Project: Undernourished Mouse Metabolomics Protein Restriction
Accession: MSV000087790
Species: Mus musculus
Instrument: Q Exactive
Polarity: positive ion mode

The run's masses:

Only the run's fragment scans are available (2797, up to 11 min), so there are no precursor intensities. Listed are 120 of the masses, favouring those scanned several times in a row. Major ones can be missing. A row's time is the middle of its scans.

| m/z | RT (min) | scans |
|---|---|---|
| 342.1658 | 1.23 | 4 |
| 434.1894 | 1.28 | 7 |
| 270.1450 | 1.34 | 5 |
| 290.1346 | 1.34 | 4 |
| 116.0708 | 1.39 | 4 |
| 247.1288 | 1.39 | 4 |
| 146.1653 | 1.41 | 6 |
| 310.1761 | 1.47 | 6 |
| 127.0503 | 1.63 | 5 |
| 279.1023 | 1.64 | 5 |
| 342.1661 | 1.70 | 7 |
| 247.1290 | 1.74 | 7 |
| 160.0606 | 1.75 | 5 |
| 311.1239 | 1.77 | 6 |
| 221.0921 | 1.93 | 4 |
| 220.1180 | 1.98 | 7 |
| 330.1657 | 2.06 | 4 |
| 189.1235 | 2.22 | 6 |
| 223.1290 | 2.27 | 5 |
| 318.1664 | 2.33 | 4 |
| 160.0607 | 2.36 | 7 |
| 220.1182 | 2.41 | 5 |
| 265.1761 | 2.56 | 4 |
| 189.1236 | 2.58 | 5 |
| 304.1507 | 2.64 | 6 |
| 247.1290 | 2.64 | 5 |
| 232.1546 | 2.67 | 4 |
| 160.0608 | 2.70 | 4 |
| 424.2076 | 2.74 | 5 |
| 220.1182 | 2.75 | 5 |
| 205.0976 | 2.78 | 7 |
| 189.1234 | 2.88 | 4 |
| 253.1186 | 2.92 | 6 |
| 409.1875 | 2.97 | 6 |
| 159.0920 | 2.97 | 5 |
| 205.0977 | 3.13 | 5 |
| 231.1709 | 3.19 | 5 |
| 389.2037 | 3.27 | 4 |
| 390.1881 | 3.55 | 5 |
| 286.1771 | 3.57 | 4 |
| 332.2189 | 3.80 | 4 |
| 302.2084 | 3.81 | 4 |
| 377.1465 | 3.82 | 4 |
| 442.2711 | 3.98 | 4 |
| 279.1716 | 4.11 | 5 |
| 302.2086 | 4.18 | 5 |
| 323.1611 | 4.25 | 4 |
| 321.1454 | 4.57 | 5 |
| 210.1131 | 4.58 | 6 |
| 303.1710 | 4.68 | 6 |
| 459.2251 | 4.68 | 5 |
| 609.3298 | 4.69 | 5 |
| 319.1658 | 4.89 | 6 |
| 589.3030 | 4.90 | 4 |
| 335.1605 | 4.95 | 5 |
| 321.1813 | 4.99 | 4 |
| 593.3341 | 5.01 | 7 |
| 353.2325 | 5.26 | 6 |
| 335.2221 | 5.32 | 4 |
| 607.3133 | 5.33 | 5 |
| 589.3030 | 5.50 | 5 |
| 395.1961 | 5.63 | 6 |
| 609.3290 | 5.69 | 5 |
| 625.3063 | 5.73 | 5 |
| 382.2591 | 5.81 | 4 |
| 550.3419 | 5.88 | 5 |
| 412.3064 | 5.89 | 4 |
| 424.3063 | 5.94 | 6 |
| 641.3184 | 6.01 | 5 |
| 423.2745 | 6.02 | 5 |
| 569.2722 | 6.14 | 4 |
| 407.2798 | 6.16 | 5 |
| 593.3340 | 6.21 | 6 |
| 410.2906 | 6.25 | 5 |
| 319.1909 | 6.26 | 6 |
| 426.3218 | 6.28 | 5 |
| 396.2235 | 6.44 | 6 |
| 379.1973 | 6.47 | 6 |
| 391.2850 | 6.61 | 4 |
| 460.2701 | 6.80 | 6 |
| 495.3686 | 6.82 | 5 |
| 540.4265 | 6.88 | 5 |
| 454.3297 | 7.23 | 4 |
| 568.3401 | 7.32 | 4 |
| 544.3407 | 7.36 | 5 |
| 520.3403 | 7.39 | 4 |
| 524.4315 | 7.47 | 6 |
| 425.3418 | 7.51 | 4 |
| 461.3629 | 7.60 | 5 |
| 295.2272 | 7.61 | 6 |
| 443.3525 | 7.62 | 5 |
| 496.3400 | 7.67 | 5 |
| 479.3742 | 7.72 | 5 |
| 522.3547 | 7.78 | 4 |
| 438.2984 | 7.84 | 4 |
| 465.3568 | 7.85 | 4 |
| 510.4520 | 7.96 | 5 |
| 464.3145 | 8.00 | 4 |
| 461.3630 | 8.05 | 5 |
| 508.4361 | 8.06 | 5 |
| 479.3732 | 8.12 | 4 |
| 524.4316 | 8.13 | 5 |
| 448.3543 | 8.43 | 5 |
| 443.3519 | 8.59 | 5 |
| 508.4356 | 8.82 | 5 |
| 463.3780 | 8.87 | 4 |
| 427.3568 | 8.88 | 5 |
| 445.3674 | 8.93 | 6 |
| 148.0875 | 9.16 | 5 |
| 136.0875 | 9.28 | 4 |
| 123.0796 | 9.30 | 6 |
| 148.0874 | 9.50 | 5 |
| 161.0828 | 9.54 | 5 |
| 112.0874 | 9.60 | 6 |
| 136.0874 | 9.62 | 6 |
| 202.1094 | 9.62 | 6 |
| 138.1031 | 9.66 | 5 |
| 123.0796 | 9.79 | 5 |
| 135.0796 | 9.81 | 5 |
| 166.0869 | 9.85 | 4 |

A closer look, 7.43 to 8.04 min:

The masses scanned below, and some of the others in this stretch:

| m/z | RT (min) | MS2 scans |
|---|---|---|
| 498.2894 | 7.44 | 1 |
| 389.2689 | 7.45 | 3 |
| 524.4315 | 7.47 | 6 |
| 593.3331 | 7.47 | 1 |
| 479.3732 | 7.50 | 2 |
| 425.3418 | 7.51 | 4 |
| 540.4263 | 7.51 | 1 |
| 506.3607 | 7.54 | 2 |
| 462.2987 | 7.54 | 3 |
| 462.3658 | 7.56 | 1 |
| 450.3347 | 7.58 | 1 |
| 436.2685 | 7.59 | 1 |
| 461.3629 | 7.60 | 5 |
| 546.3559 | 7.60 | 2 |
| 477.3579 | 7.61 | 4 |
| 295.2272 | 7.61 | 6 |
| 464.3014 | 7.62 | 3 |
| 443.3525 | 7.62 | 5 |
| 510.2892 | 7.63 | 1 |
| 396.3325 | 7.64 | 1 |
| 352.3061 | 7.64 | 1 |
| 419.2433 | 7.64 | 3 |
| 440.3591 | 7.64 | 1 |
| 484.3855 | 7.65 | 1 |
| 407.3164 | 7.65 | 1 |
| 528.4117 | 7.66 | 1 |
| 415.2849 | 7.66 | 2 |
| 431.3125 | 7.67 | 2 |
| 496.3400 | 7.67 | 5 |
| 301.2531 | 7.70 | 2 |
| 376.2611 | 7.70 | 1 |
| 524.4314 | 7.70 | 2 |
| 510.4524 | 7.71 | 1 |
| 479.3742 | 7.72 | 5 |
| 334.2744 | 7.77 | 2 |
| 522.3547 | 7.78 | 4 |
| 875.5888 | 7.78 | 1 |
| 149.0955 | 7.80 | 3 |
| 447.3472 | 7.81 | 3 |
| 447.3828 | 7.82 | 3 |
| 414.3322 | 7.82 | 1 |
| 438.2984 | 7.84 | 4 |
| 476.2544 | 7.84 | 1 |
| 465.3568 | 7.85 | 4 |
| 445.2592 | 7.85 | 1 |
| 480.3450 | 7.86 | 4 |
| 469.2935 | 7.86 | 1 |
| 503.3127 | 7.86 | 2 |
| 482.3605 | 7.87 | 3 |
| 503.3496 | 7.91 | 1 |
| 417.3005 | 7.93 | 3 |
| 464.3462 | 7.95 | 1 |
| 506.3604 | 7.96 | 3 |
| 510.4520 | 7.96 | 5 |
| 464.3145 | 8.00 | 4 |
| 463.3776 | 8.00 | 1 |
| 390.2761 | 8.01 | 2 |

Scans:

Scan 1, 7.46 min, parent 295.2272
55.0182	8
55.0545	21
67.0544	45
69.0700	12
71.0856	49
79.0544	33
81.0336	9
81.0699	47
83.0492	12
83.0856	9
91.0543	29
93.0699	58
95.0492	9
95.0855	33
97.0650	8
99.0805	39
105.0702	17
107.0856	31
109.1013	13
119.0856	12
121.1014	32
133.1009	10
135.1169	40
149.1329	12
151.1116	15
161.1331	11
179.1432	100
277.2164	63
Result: Tentatively the lipid FA 18:3;O (C18H30O3, [M+H]+). Confidence 0.54.
Peak formulas, by exact mass: m/z 55.0182 C3H3O+; m/z 55.0545 C4H7+; m/z 67.0544 C5H7+; m/z 69.0700 C5H9+; m/z 71.0856 C5H11+; m/z 79.0544 C6H7+; m/z 81.0336 C5H5O+; m/z 81.0699 C6H9+; m/z 83.0492 C5H7O+; m/z 83.0856 C6H11+; m/z 91.0543 C7H7+; m/z 93.0699 C7H9+; m/z 95.0492 C6H7O+; m/z 95.0855 C7H11+; m/z 97.0650 C6H9O+; m/z 99.0805 C6H11O+; m/z 105.0702 C8H9+; m/z 107.0856 C8H11+; m/z 109.1013 C8H13+; m/z 119.0856 C9H11+; m/z 121.1014 C9H13+; m/z 133.1009 C10H13+; m/z 135.1169 C10H15+; m/z 149.1329 C11H17+; m/z 151.1116 C10H15O+; m/z 161.1331 C12H17+; m/z 179.1432 C12H19O+; m/z 277.2164 C18H29O2+

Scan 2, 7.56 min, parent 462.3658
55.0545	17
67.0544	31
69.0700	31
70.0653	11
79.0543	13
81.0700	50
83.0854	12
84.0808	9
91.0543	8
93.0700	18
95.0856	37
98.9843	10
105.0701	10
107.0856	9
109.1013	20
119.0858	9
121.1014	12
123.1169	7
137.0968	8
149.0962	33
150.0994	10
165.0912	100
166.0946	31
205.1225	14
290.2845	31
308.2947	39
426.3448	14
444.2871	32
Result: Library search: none. Formula: undetermined. Losses from the precursor: 2 H2O to 426.3448. By mass alone: 149.0962 C10H13O+, 137.0968 C9H13O+, 123.1169 C9H15+, 121.1014 C9H13+, 119.0858 C9H11+, 109.1013 C8H13+, 107.0856 C8H11+, 105.0701 C8H9+, 95.0856 C7H11+, 93.0700 C7H9+, 91.0543 C7H7+, 84.0808 C5H10N+, 83.0854 C6H11+, 81.0700 C6H9+, 79.0543 C6H7+, 70.0653 C4H8N+, 69.0700 C5H9+, 67.0544 C5H7+, 55.0545 C4H7+.

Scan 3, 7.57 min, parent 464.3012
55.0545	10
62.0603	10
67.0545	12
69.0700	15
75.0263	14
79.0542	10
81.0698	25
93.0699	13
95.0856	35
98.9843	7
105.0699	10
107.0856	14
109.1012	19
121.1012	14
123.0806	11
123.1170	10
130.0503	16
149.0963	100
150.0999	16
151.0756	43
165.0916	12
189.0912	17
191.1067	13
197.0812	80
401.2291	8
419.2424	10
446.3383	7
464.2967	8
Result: Best ion formula, uncertain: C26H42NO6+. Confidence 0.89.
Peak formulas, by exact mass: m/z 55.0545 C4H7+; m/z 67.0545 C5H7+; m/z 69.0700 C5H9+; m/z 79.0542 C6H7+; m/z 81.0698 C6H9+; m/z 93.0699 C7H9+; m/z 95.0856 C7H11+; m/z 105.0699 C8H9+; m/z 107.0856 C8H11+; m/z 109.1012 C8H13+; m/z 121.1012 C9H13+; m/z 123.0806 C8H11O+; m/z 123.1170 C9H15+; m/z 149.0963 C10H13O+; m/z 151.0756 C9H11O2+; m/z 165.0916 C10H13O2+; m/z 189.0912 C12H13O2+; m/z 191.1067 C12H15O2+; m/z 197.0812 C10H13O4+; m/z 419.2424 C24H35O6+; m/z 464.2967 precursor

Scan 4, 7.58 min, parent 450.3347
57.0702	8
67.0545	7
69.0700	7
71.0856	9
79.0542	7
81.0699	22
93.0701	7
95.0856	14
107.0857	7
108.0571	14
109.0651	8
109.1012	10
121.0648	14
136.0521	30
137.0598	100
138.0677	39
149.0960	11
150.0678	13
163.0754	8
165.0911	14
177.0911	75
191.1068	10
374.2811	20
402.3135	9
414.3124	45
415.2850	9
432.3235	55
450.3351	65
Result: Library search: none. Formula candidates: C23H49NO5P+, score 0.56; C25H44N3O4+, score 0.20. The first would be C23H48NO5P as [M+H]+. Under C23H49NO5P+: fragments: 432.3235 C23H47NO4P+, 414.3124 C23H45NO3P+, 402.3135 C22H45NO3P+, 374.2811 C20H41NO3P+, 191.1068 C12H15O2+, 177.0911 C11H13O2+, 165.0911 C10H13O2+, 163.0754 C10H11O2+, 149.0960 C10H13O+, 137.0598 C8H9O2+, 121.0648 C8H9O+, 109.1012 C8H13+, 109.0651 C7H9O+, 107.0857 C8H11+, 95.0856 C7H11+, 93.0701 C7H9+, 81.0699 C6H9+, 79.0542 C6H7+, 71.0856 C5H11+, 69.0700 C5H9+, 67.0545 C5H7+, 57.0702 C4H9+. Losses from the precursor: H2O to 432.3235, 2 H2O to 414.3124.

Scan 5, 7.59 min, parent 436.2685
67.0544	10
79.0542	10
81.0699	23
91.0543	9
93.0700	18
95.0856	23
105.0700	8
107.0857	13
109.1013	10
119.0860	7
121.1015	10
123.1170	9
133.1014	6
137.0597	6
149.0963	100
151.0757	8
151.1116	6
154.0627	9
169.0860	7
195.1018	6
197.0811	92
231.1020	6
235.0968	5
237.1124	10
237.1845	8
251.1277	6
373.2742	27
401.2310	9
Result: Likely formula C24H34O6 ([M+NH4]+, ion C24H38NO6+). Confidence 0.96. Likely class: Prenol lipids.
Peak formulas, by exact mass: m/z 67.0544 C5H7+; m/z 79.0542 C6H7+; m/z 81.0699 C6H9+; m/z 91.0543 C7H7+; m/z 93.0700 C7H9+; m/z 95.0856 C7H11+; m/z 105.0700 C8H9+; m/z 107.0857 C8H11+; m/z 109.1013 C8H13+; m/z 119.0860 C9H11+; m/z 121.1015 C9H13+; m/z 123.1170 C9H15+; m/z 133.1014 C10H13+; m/z 137.0597 C8H9O2+; m/z 149.0963 C10H13O+; m/z 151.0757 C9H11O2+; m/z 151.1116 C10H15O+; m/z 169.0860 C9H13O3+; m/z 195.1018 C11H15O3+; m/z 197.0811 C10H13O4+; m/z 231.1020 C14H15O3+; m/z 235.0968 C13H15O4+; m/z 237.1124 C13H17O4+; m/z 237.1845 C15H25O2+; m/z 251.1277 C14H19O4+; m/z 401.2310 C24H33O5+

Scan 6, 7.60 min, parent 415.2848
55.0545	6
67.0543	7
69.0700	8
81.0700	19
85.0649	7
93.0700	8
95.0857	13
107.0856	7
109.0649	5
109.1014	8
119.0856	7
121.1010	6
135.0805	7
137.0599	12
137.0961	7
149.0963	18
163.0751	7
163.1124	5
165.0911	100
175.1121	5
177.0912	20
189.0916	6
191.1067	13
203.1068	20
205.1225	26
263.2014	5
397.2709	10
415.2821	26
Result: The ion is C26H39O4+. Confidence 1.00.
Peak formulas, by exact mass: m/z 55.0545 C4H7+; m/z 67.0543 C5H7+; m/z 69.0700 C5H9+; m/z 81.0700 C6H9+; m/z 85.0649 C5H9O+; m/z 93.0700 C7H9+; m/z 95.0857 C7H11+; m/z 107.0856 C8H11+; m/z 109.0649 C7H9O+; m/z 109.1014 C8H13+; m/z 119.0856 C9H11+; m/z 121.1010 C9H13+; m/z 135.0805 C9H11O+; m/z 137.0599 C8H9O2+; m/z 137.0961 C9H13O+; m/z 149.0963 C10H13O+; m/z 163.0751 C10H11O2+; m/z 163.1124 C11H15O+; m/z 165.0911 C10H13O2+; m/z 175.1121 C12H15O+; m/z 177.0912 C11H13O2+; m/z 189.0916 C12H13O2+; m/z 191.1067 C12H15O2+; m/z 203.1068 C13H15O2+; m/z 205.1225 C13H17O2+; m/z 263.2014 C17H27O2+; m/z 415.2821 precursor

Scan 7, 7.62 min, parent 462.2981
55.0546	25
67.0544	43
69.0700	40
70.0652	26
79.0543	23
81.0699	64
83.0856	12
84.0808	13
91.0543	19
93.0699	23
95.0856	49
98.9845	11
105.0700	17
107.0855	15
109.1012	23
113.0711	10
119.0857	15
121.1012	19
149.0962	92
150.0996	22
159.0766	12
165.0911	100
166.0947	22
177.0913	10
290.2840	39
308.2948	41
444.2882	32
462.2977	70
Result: The ion is C23H45NO6P+. Another ion of the same compound would help confirm this. Confidence 0.94.
Peak formulas, by exact mass: m/z 55.0546 C4H7+; m/z 67.0544 C5H7+; m/z 69.0700 C5H9+; m/z 70.0652 C4H8N+; m/z 79.0543 C6H7+; m/z 81.0699 C6H9+; m/z 83.0856 C6H11+; m/z 84.0808 C5H10N+; m/z 91.0543 C7H7+; m/z 93.0699 C7H9+; m/z 95.0856 C7H11+; m/z 98.9845 H4O4P+; m/z 105.0700 C8H9+; m/z 107.0855 C8H11+; m/z 109.1012 C8H13+; m/z 119.0857 C9H11+; m/z 121.1012 C9H13+; m/z 149.0962 C10H13O+; m/z 165.0911 C10H13O2+; m/z 177.0913 C11H13O2+; m/z 290.2840 C20H36N+; m/z 308.2948 C20H38NO+; m/z 444.2882 C23H43NO5P+; m/z 462.2977 precursor

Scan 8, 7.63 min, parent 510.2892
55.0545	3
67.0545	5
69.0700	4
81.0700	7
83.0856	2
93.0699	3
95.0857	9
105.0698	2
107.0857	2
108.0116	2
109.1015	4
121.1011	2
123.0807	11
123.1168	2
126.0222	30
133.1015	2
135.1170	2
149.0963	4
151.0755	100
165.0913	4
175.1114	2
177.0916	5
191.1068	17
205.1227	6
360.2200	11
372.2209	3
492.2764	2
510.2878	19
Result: Best ion formula, uncertain: C27H44NO6S+. Confidence 0.58.
Peak formulas, by exact mass: m/z 67.0545 C5H7+; m/z 69.0700 C5H9+; m/z 81.0700 C6H9+; m/z 95.0857 C7H11+; m/z 123.0807 C8H11O+; m/z 126.0222 C2H8NO3S+; m/z 149.0963 C10H13O+; m/z 151.0755 C9H11O2+; m/z 177.0916 C11H13O2+; m/z 191.1068 C12H15O2+; m/z 205.1227 C13H17O2+; m/z 360.2200 C18H34NO4S+; m/z 510.2878 precursor

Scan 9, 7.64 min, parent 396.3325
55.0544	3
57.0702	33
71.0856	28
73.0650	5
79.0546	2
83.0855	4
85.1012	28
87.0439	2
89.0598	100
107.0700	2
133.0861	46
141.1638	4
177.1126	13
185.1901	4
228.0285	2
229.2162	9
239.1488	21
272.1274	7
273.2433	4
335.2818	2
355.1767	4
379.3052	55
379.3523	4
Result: Tentatively 2-[2-[2-[2-(2-decoxyethoxy)ethoxy]ethoxy]ethoxy]ethanol, CCCCCCCCCCOCCOCCOCCOCCOCCO or a related isomer (C20H42O6, [M+NH4]+). Confidence 0.52. Likely class: Organooxygen compounds.
Peak formulas, by exact mass: m/z 57.0702 C4H9+; m/z 71.0856 C5H11+; m/z 73.0650 C4H9O+; m/z 85.1012 C6H13+; m/z 89.0598 C4H9O2+; m/z 133.0861 C6H13O3+; m/z 177.1126 C8H17O4+; m/z 185.1901 C12H25O+; m/z 239.1488 C10H23O6+; m/z 379.3052 C20H43O6+

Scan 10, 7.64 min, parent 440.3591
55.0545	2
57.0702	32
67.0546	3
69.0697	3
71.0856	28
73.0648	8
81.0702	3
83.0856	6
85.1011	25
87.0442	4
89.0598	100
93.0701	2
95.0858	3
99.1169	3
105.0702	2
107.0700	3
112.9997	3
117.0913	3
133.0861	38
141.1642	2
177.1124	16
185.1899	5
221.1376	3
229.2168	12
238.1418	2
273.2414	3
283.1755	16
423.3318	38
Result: Tentatively CCCCCCCCCCOCCOCCOCCOCCOCCOCCO or a related isomer (C22H46O7, [M+NH4]+). Confidence 0.64. Likely class: Organooxygen compounds.
Peak formulas, by exact mass: m/z 57.0702 C4H9+; m/z 71.0856 C5H11+; m/z 73.0648 C4H9O+; m/z 83.0856 C6H11+; m/z 85.1011 C6H13+; m/z 87.0442 C4H7O2+; m/z 89.0598 C4H9O2+; m/z 133.0861 C6H13O3+; m/z 177.1124 C8H17O4+; m/z 185.1899 C12H25O+; m/z 229.2168 C14H29O2+; m/z 283.1755 C12H27O7+; m/z 423.3318 C22H47O7+

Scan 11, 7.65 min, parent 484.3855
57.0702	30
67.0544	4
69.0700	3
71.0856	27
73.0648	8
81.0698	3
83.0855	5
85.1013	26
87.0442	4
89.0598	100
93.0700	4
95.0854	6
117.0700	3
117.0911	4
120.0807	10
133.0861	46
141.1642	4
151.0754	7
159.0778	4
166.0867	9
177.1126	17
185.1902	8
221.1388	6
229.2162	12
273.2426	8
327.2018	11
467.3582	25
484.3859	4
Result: Tentatively CCCCCCCCCCOCCOCCOCCOCCOCCOCCOCCO or a related isomer (C24H50O8, [M+NH4]+). Confidence 0.66. Likely class: Organooxygen compounds.
Peak formulas, by exact mass: m/z 57.0702 C4H9+; m/z 71.0856 C5H11+; m/z 73.0648 C4H9O+; m/z 83.0855 C6H11+; m/z 85.1013 C6H13+; m/z 89.0598 C4H9O2+; m/z 95.0854 C7H11+; m/z 117.0911 C6H13O2+; m/z 133.0861 C6H13O3+; m/z 151.0754 C9H11O2+; m/z 166.0867 C9H12NO2+; m/z 177.1126 C8H17O4+; m/z 185.1902 C12H25O+; m/z 221.1388 C10H21O5+; m/z 229.2162 C14H29O2+; m/z 327.2018 C14H31O8+; m/z 467.3582 C24H51O8+; m/z 484.3859 precursor

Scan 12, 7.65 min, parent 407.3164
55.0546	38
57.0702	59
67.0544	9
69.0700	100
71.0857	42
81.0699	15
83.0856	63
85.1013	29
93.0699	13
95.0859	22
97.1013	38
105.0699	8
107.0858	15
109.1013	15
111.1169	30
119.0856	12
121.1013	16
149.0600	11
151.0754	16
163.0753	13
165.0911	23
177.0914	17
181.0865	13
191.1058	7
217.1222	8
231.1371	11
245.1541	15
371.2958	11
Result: Best ion formula, uncertain: C25H43O4+. Confidence 0.69.
Peak formulas, by exact mass: m/z 55.0546 C4H7+; m/z 57.0702 C4H9+; m/z 67.0544 C5H7+; m/z 69.0700 C5H9+; m/z 71.0857 C5H11+; m/z 81.0699 C6H9+; m/z 83.0856 C6H11+; m/z 85.1013 C6H13+; m/z 93.0699 C7H9+; m/z 95.0859 C7H11+; m/z 97.1013 C7H13+; m/z 105.0699 C8H9+; m/z 107.0858 C8H11+; m/z 109.1013 C8H13+; m/z 111.1169 C8H15+; m/z 119.0856 C9H11+; m/z 121.1013 C9H13+; m/z 149.0600 C9H9O2+; m/z 151.0754 C9H11O2+; m/z 163.0753 C10H11O2+; m/z 165.0911 C10H13O2+; m/z 177.0914 C11H13O2+; m/z 181.0865 C10H13O3+; m/z 191.1058 C12H15O2+; m/z 217.1222 C14H17O2+; m/z 371.2958 C25H39O2+

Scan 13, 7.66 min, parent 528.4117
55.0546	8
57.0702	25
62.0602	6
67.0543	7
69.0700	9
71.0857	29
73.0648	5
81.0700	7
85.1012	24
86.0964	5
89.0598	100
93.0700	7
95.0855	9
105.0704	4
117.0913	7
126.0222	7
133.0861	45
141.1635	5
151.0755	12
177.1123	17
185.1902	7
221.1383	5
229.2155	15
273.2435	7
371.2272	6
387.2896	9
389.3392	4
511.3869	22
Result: Tentatively CCCCCCCCCCOCCOCCOCCOCCOCCOCCOCCOCCO or a related isomer (C26H54O9, [M+NH4]+). Confidence 0.69. Likely class: Organooxygen compounds.
Peak formulas, by exact mass: m/z 55.0546 C4H7+; m/z 57.0702 C4H9+; m/z 67.0543 C5H7+; m/z 69.0700 C5H9+; m/z 71.0857 C5H11+; m/z 73.0648 C4H9O+; m/z 81.0700 C6H9+; m/z 85.1012 C6H13+; m/z 89.0598 C4H9O2+; m/z 93.0700 C7H9+; m/z 95.0855 C7H11+; m/z 105.0704 C8H9+; m/z 117.0913 C6H13O2+; m/z 133.0861 C6H13O3+; m/z 141.1635 C10H21+; m/z 151.0755 C9H11O2+; m/z 177.1123 C8H17O4+; m/z 185.1902 C12H25O+; m/z 221.1383 C10H21O5+; m/z 229.2155 C14H29O2+; m/z 273.2435 C16H33O3+; m/z 371.2272 C16H35O9+; m/z 511.3869 C26H55O9+

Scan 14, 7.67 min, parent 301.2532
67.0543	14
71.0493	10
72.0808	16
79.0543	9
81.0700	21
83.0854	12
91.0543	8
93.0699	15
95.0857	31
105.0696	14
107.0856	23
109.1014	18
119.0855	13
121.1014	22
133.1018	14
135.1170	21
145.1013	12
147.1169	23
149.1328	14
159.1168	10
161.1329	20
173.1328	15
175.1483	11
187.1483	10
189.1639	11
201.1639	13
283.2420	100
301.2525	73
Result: The ion is C21H33O+. Confidence 1.00. Likely class: Steroids and steroid derivatives.
Peak formulas, by exact mass: m/z 67.0543 C5H7+; m/z 71.0493 C4H7O+; m/z 79.0543 C6H7+; m/z 81.0700 C6H9+; m/z 83.0854 C6H11+; m/z 91.0543 C7H7+; m/z 93.0699 C7H9+; m/z 95.0857 C7H11+; m/z 105.0696 C8H9+; m/z 107.0856 C8H11+; m/z 109.1014 C8H13+; m/z 119.0855 C9H11+; m/z 121.1014 C9H13+; m/z 133.1018 C10H13+; m/z 135.1170 C10H15+; m/z 145.1013 C11H13+; m/z 147.1169 C11H15+; m/z 149.1328 C11H17+; m/z 159.1168 C12H15+; m/z 161.1329 C12H17+; m/z 173.1328 C13H17+; m/z 175.1483 C13H19+; m/z 187.1483 C14H19+; m/z 189.1639 C14H21+; m/z 201.1639 C15H21+; m/z 283.2420 C21H31+; m/z 301.2525 precursor

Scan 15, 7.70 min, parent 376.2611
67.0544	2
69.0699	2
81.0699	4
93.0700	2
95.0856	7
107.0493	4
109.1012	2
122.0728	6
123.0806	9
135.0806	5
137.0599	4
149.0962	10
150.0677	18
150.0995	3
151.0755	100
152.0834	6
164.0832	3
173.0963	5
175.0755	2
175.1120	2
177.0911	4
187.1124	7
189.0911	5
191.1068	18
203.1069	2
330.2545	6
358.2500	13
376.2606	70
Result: Likely formula C21H33N3O3 ([M+H]+, ion C21H34N3O3+). Confidence 0.71.
Peak formulas, by exact mass: m/z 95.0856 C7H11+; m/z 123.0806 C8H11O+; m/z 135.0806 C9H11O+; m/z 137.0599 C8H9O2+; m/z 149.0962 C10H13O+; m/z 150.0677 C9H10O2+•; m/z 151.0755 C9H11O2+; m/z 173.0963 C12H13O+; m/z 187.1124 C13H15O+; m/z 189.0911 C12H13O2+; m/z 191.1068 C12H15O2+; m/z 330.2545 C20H32N3O+; m/z 358.2500 C21H32N3O2+; m/z 376.2606 precursor

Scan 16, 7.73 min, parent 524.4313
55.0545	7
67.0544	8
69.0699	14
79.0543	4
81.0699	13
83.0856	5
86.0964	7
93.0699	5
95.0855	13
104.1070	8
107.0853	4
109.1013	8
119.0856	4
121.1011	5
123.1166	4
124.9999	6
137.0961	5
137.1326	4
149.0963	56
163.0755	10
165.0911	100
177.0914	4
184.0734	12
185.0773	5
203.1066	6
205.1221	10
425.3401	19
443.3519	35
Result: Likely formula C31H54O5 ([M+NH4]+, ion C31H58NO5+). Confidence 0.78.
Peak formulas, by exact mass: m/z 55.0545 C4H7+; m/z 67.0544 C5H7+; m/z 69.0699 C5H9+; m/z 79.0543 C6H7+; m/z 81.0699 C6H9+; m/z 83.0856 C6H11+; m/z 93.0699 C7H9+; m/z 95.0855 C7H11+; m/z 109.1013 C8H13+; m/z 121.1011 C9H13+; m/z 137.0961 C9H13O+; m/z 137.1326 C10H17+; m/z 149.0963 C10H13O+; m/z 163.0755 C10H11O2+; m/z 165.0911 C10H13O2+; m/z 203.1066 C13H15O2+; m/z 205.1221 C13H17O2+; m/z 425.3401 C29H45O2+; m/z 443.3519 C29H47O3+

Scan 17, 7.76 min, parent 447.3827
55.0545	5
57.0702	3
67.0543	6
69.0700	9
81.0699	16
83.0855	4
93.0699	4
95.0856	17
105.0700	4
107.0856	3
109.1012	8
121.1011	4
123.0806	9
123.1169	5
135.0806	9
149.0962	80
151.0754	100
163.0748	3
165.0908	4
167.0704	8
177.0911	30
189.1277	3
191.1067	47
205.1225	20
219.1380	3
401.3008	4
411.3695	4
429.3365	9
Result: Likely formula C29H50O3 ([M+H]+, ion C29H51O3+). Confidence 0.78.
Peak formulas, by exact mass: m/z 55.0545 C4H7+; m/z 67.0543 C5H7+; m/z 69.0700 C5H9+; m/z 81.0699 C6H9+; m/z 93.0699 C7H9+; m/z 95.0856 C7H11+; m/z 109.1012 C8H13+; m/z 123.0806 C8H11O+; m/z 123.1169 C9H15+; m/z 135.0806 C9H11O+; m/z 149.0962 C10H13O+; m/z 151.0754 C9H11O2+; m/z 167.0704 C9H11O3+; m/z 177.0911 C11H13O2+; m/z 191.1067 C12H15O2+; m/z 205.1225 C13H17O2+

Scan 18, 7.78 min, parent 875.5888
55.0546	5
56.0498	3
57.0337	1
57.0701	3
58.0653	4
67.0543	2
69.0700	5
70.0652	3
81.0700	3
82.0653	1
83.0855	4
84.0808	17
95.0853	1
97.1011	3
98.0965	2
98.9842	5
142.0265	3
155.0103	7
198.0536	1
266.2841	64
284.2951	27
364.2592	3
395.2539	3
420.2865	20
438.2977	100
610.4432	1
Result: Best ion formula, uncertain: C42H89N2O12P2+. Confidence 0.58.
Peak formulas, by exact mass: m/z 55.0546 C4H7+; m/z 69.0700 C5H9+; m/z 84.0808 C5H10N+; m/z 98.9842 H4O4P+; m/z 155.0103 C3H8O5P+; m/z 266.2841 C18H36N+; m/z 284.2951 C18H38NO+; m/z 420.2865 C21H43NO5P+; m/z 438.2977 C21H45NO6P+

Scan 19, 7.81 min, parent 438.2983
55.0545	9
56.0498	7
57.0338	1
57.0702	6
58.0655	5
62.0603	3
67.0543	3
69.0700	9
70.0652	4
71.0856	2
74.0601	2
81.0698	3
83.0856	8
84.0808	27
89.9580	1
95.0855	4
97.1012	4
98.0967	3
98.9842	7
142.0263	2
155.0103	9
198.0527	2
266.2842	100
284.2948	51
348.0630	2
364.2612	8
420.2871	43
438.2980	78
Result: [M+H]+ of C21H44NO6P. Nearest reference: LPE O-16:1; the fit is partial. The chain is known only by its carbons and double bonds. Belongs to ether lysophosphatidylethanolamine.
Peak formulas, by exact mass: m/z 81.0698 C6H9+; m/z 83.0856 C6H11+; m/z 84.0808 C5H10N+; m/z 95.0855 C7H11+; m/z 97.1012 C7H13+; m/z 98.0967 C6H12N+; m/z 98.9842 H4O4P+; m/z 142.0263 C2H9NO4P+; m/z 155.0103 C3H8O5P+; m/z 198.0527 C5H13NO5P+; m/z 266.2842 C18H36N+; m/z 284.2948 C18H38NO+; m/z 364.2612 C18H39NO4P+; m/z 420.2871 C21H43NO5P+; m/z 438.2980 precursor

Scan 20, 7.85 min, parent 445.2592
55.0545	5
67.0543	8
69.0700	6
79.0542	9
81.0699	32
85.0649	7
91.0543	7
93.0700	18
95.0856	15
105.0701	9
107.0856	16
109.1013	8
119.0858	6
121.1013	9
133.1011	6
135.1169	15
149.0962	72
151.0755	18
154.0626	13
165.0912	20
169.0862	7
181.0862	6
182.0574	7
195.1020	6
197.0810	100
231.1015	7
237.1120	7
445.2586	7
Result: The ion is C26H37O6+. Confidence 0.96. Likely class: Prenol lipids.
Peak formulas, by exact mass: m/z 55.0545 C4H7+; m/z 67.0543 C5H7+; m/z 69.0700 C5H9+; m/z 79.0542 C6H7+; m/z 81.0699 C6H9+; m/z 85.0649 C5H9O+; m/z 91.0543 C7H7+; m/z 93.0700 C7H9+; m/z 95.0856 C7H11+; m/z 105.0701 C8H9+; m/z 107.0856 C8H11+; m/z 109.1013 C8H13+; m/z 119.0858 C9H11+; m/z 121.1013 C9H13+; m/z 133.1011 C10H13+; m/z 135.1169 C10H15+; m/z 149.0962 C10H13O+; m/z 151.0755 C9H11O2+; m/z 154.0626 C8H10O3+•; m/z 165.0912 C10H13O2+; m/z 169.0862 C9H13O3+; m/z 181.0862 C10H13O3+; m/z 195.1020 C11H15O3+; m/z 197.0810 C10H13O4+; m/z 231.1015 C14H15O3+; m/z 237.1120 C13H17O4+; m/z 445.2586 precursor

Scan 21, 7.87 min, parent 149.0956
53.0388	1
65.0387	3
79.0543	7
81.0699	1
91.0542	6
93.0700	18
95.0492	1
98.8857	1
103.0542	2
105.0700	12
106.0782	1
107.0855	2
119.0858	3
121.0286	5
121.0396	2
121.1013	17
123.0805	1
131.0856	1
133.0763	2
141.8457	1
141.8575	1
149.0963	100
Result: The ion is C10H13O+. Confidence 1.00.
Peak formulas, by exact mass: m/z 53.0388 C4H5+; m/z 65.0387 C5H5+; m/z 79.0543 C6H7+; m/z 81.0699 C6H9+; m/z 91.0542 C7H7+; m/z 93.0700 C7H9+; m/z 95.0492 C6H7O+; m/z 103.0542 C8H7+; m/z 105.0700 C8H9+; m/z 107.0855 C8H11+; m/z 119.0858 C9H11+; m/z 121.1013 C9H13+; m/z 123.0805 C8H11O+; m/z 131.0856 C10H11+; m/z 149.0963 precursor

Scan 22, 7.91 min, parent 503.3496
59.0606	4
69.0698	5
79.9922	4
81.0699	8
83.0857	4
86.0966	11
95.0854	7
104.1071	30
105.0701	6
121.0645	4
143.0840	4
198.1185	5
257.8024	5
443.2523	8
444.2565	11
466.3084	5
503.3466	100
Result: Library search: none. Formula: undetermined. By mass alone: 105.0701 C8H9+, 104.1071 C5H14NO+, 95.0854 C7H11+, 86.0966 C5H12N+, 83.0857 C6H11+, 81.0699 C6H9+, 69.0698 C5H9+, 59.0606 C2H7N2+.

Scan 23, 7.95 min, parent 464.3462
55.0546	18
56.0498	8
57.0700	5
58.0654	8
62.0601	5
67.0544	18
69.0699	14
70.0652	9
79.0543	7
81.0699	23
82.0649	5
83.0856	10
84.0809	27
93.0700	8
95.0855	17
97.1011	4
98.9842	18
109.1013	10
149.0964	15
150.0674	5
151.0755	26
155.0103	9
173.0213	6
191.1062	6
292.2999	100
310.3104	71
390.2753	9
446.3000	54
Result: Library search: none. Formula: undetermined. By mass alone: 149.0964 C10H13O+, 109.1013 C8H13+, 95.0855 C7H11+, 93.0700 C7H9+, 84.0809 C5H10N+, 83.0856 C6H11+, 81.0699 C6H9+, 79.0543 C6H7+, 70.0652 C4H8N+, 69.0699 C5H9+, 67.0544 C5H7+, 58.0654 C3H8N+, 57.0700 C4H9+, 56.0498 C3H6N+, 55.0546 C4H7+.

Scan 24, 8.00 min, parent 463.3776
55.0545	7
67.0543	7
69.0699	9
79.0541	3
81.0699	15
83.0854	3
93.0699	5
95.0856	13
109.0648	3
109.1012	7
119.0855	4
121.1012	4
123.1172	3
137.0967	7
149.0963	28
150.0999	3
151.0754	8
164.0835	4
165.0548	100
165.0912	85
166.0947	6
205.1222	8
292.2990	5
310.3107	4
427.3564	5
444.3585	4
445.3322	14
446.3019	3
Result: Best ion formula, uncertain: C29H51O4+. Another ion of the same compound would help confirm this. Confidence 0.70.
Peak formulas, by exact mass: m/z 55.0545 C4H7+; m/z 67.0543 C5H7+; m/z 69.0699 C5H9+; m/z 81.0699 C6H9+; m/z 93.0699 C7H9+; m/z 95.0856 C7H11+; m/z 109.1012 C8H13+; m/z 137.0967 C9H13O+; m/z 149.0963 C10H13O+; m/z 151.0754 C9H11O2+; m/z 165.0548 C9H9O3+; m/z 165.0912 C10H13O2+; m/z 205.1222 C13H17O2+; m/z 427.3564 C29H47O2+

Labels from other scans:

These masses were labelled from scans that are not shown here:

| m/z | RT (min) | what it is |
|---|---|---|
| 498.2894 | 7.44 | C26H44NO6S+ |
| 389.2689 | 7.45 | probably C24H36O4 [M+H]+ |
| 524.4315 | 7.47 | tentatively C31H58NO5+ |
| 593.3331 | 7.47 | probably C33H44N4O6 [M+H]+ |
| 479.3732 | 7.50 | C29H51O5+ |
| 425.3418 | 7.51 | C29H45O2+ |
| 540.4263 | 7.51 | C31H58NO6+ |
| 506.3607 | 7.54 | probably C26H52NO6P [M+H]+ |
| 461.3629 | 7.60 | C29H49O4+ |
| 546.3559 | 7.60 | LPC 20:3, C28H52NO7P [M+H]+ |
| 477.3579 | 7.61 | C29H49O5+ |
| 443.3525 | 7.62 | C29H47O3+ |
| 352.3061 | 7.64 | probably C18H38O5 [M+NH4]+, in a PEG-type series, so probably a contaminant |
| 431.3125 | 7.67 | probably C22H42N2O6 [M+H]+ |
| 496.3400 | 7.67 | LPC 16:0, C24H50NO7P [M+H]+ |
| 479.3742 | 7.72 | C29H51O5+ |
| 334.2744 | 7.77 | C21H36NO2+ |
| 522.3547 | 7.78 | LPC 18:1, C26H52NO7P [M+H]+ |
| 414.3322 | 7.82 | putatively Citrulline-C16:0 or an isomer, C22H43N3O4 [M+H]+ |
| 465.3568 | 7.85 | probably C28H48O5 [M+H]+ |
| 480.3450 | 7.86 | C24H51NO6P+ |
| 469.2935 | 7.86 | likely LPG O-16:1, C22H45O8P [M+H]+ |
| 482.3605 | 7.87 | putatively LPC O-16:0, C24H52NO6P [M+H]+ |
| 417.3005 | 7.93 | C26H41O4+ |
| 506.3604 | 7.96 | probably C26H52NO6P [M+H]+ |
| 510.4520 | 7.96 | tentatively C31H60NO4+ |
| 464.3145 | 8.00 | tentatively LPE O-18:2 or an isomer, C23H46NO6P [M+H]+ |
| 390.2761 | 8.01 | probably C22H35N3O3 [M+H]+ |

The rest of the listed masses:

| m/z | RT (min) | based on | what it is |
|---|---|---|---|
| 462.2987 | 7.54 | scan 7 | probably C23H45NO6P+ |
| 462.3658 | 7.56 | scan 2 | unassigned |
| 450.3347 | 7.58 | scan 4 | unassigned |
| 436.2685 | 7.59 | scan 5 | probably C24H34O6 [M+NH4]+ |
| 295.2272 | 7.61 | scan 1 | tentatively FA 18:3;O, C18H30O3 [M+H]+ |
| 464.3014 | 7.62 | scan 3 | tentatively C26H42NO6+ |
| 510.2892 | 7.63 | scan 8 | tentatively C27H44NO6S+ |
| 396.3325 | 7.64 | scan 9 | tentatively 2-[2-[2-[2-(2-decoxyethoxy)ethoxy]ethoxy]ethoxy]ethanol or an isomer, C20H42O6 [M+NH4]+, usually a lab contaminant |
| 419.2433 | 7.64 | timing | probably [M+H]+ of the molecule that gives 436.2685 (C24H34O6) |
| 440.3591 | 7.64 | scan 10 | tentatively CCCCCCCCCCOCCOCCOCCOCCOCCOCCO or an isomer, C22H46O7 [M+NH4]+, usually a lab contaminant |
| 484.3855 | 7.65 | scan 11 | tentatively CCCCCCCCCCOCCOCCOCCOCCOCCOCCOCCO or an isomer, C24H50O8 [M+NH4]+, usually a lab contaminant |
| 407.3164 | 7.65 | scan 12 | tentatively C25H43O4+ |
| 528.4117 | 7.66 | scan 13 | tentatively CCCCCCCCCCOCCOCCOCCOCCOCCOCCOCCOCCO or an isomer, C26H54O9 [M+NH4]+, usually a lab contaminant |
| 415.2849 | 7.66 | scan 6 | C26H39O4+ |
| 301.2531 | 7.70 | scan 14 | C21H33O+ |
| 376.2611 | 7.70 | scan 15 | probably C21H33N3O3 [M+H]+ |
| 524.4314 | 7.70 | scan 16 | probably C31H54O5 [M+NH4]+ |
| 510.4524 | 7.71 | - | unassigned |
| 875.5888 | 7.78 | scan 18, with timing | probably [2M+H]+ of the molecule that gives 438.2984 (tentatively LPE O-16:1 or an isomer) |
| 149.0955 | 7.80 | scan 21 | C10H13O+ |
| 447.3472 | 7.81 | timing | probably [M+H-H2O]+ of the molecule that gives 465.3568 (C28H48O5) |
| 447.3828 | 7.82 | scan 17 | probably C29H50O3 [M+H]+ |
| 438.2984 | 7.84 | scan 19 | tentatively LPE O-16:1 or an isomer, C21H44NO6P [M+H]+ |
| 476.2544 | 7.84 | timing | probably [M+K]+ of the molecule that gives 438.2984 (tentatively LPE O-16:1 or an isomer) |
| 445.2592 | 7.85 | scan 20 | C26H37O6+ |
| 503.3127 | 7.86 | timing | probably [M+K]+ of the molecule that gives 465.3568 (C28H48O5) |
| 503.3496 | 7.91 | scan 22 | unassigned |
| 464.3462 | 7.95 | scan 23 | unassigned |
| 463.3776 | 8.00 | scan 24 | tentatively C29H51O4+ |

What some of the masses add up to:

- At 7.59 min, 2 masses probably come from one molecule, C24H34O6: 436.2685 [M+NH4]+ and 419.2433 [M+H]+.
- At 7.84 min, 3 masses probably come from one molecule, tentatively LPE O-16:1 or an isomer (C21H44NO6P): 438.2984 [M+H]+, 476.2544 [M+K]+ and 875.5888 [2M+H]+.
- At 7.85 min, 3 masses probably come from one molecule, C28H48O5: 465.3568 [M+H]+, 503.3127 [M+K]+ and 447.3472 [M+H-H2O]+.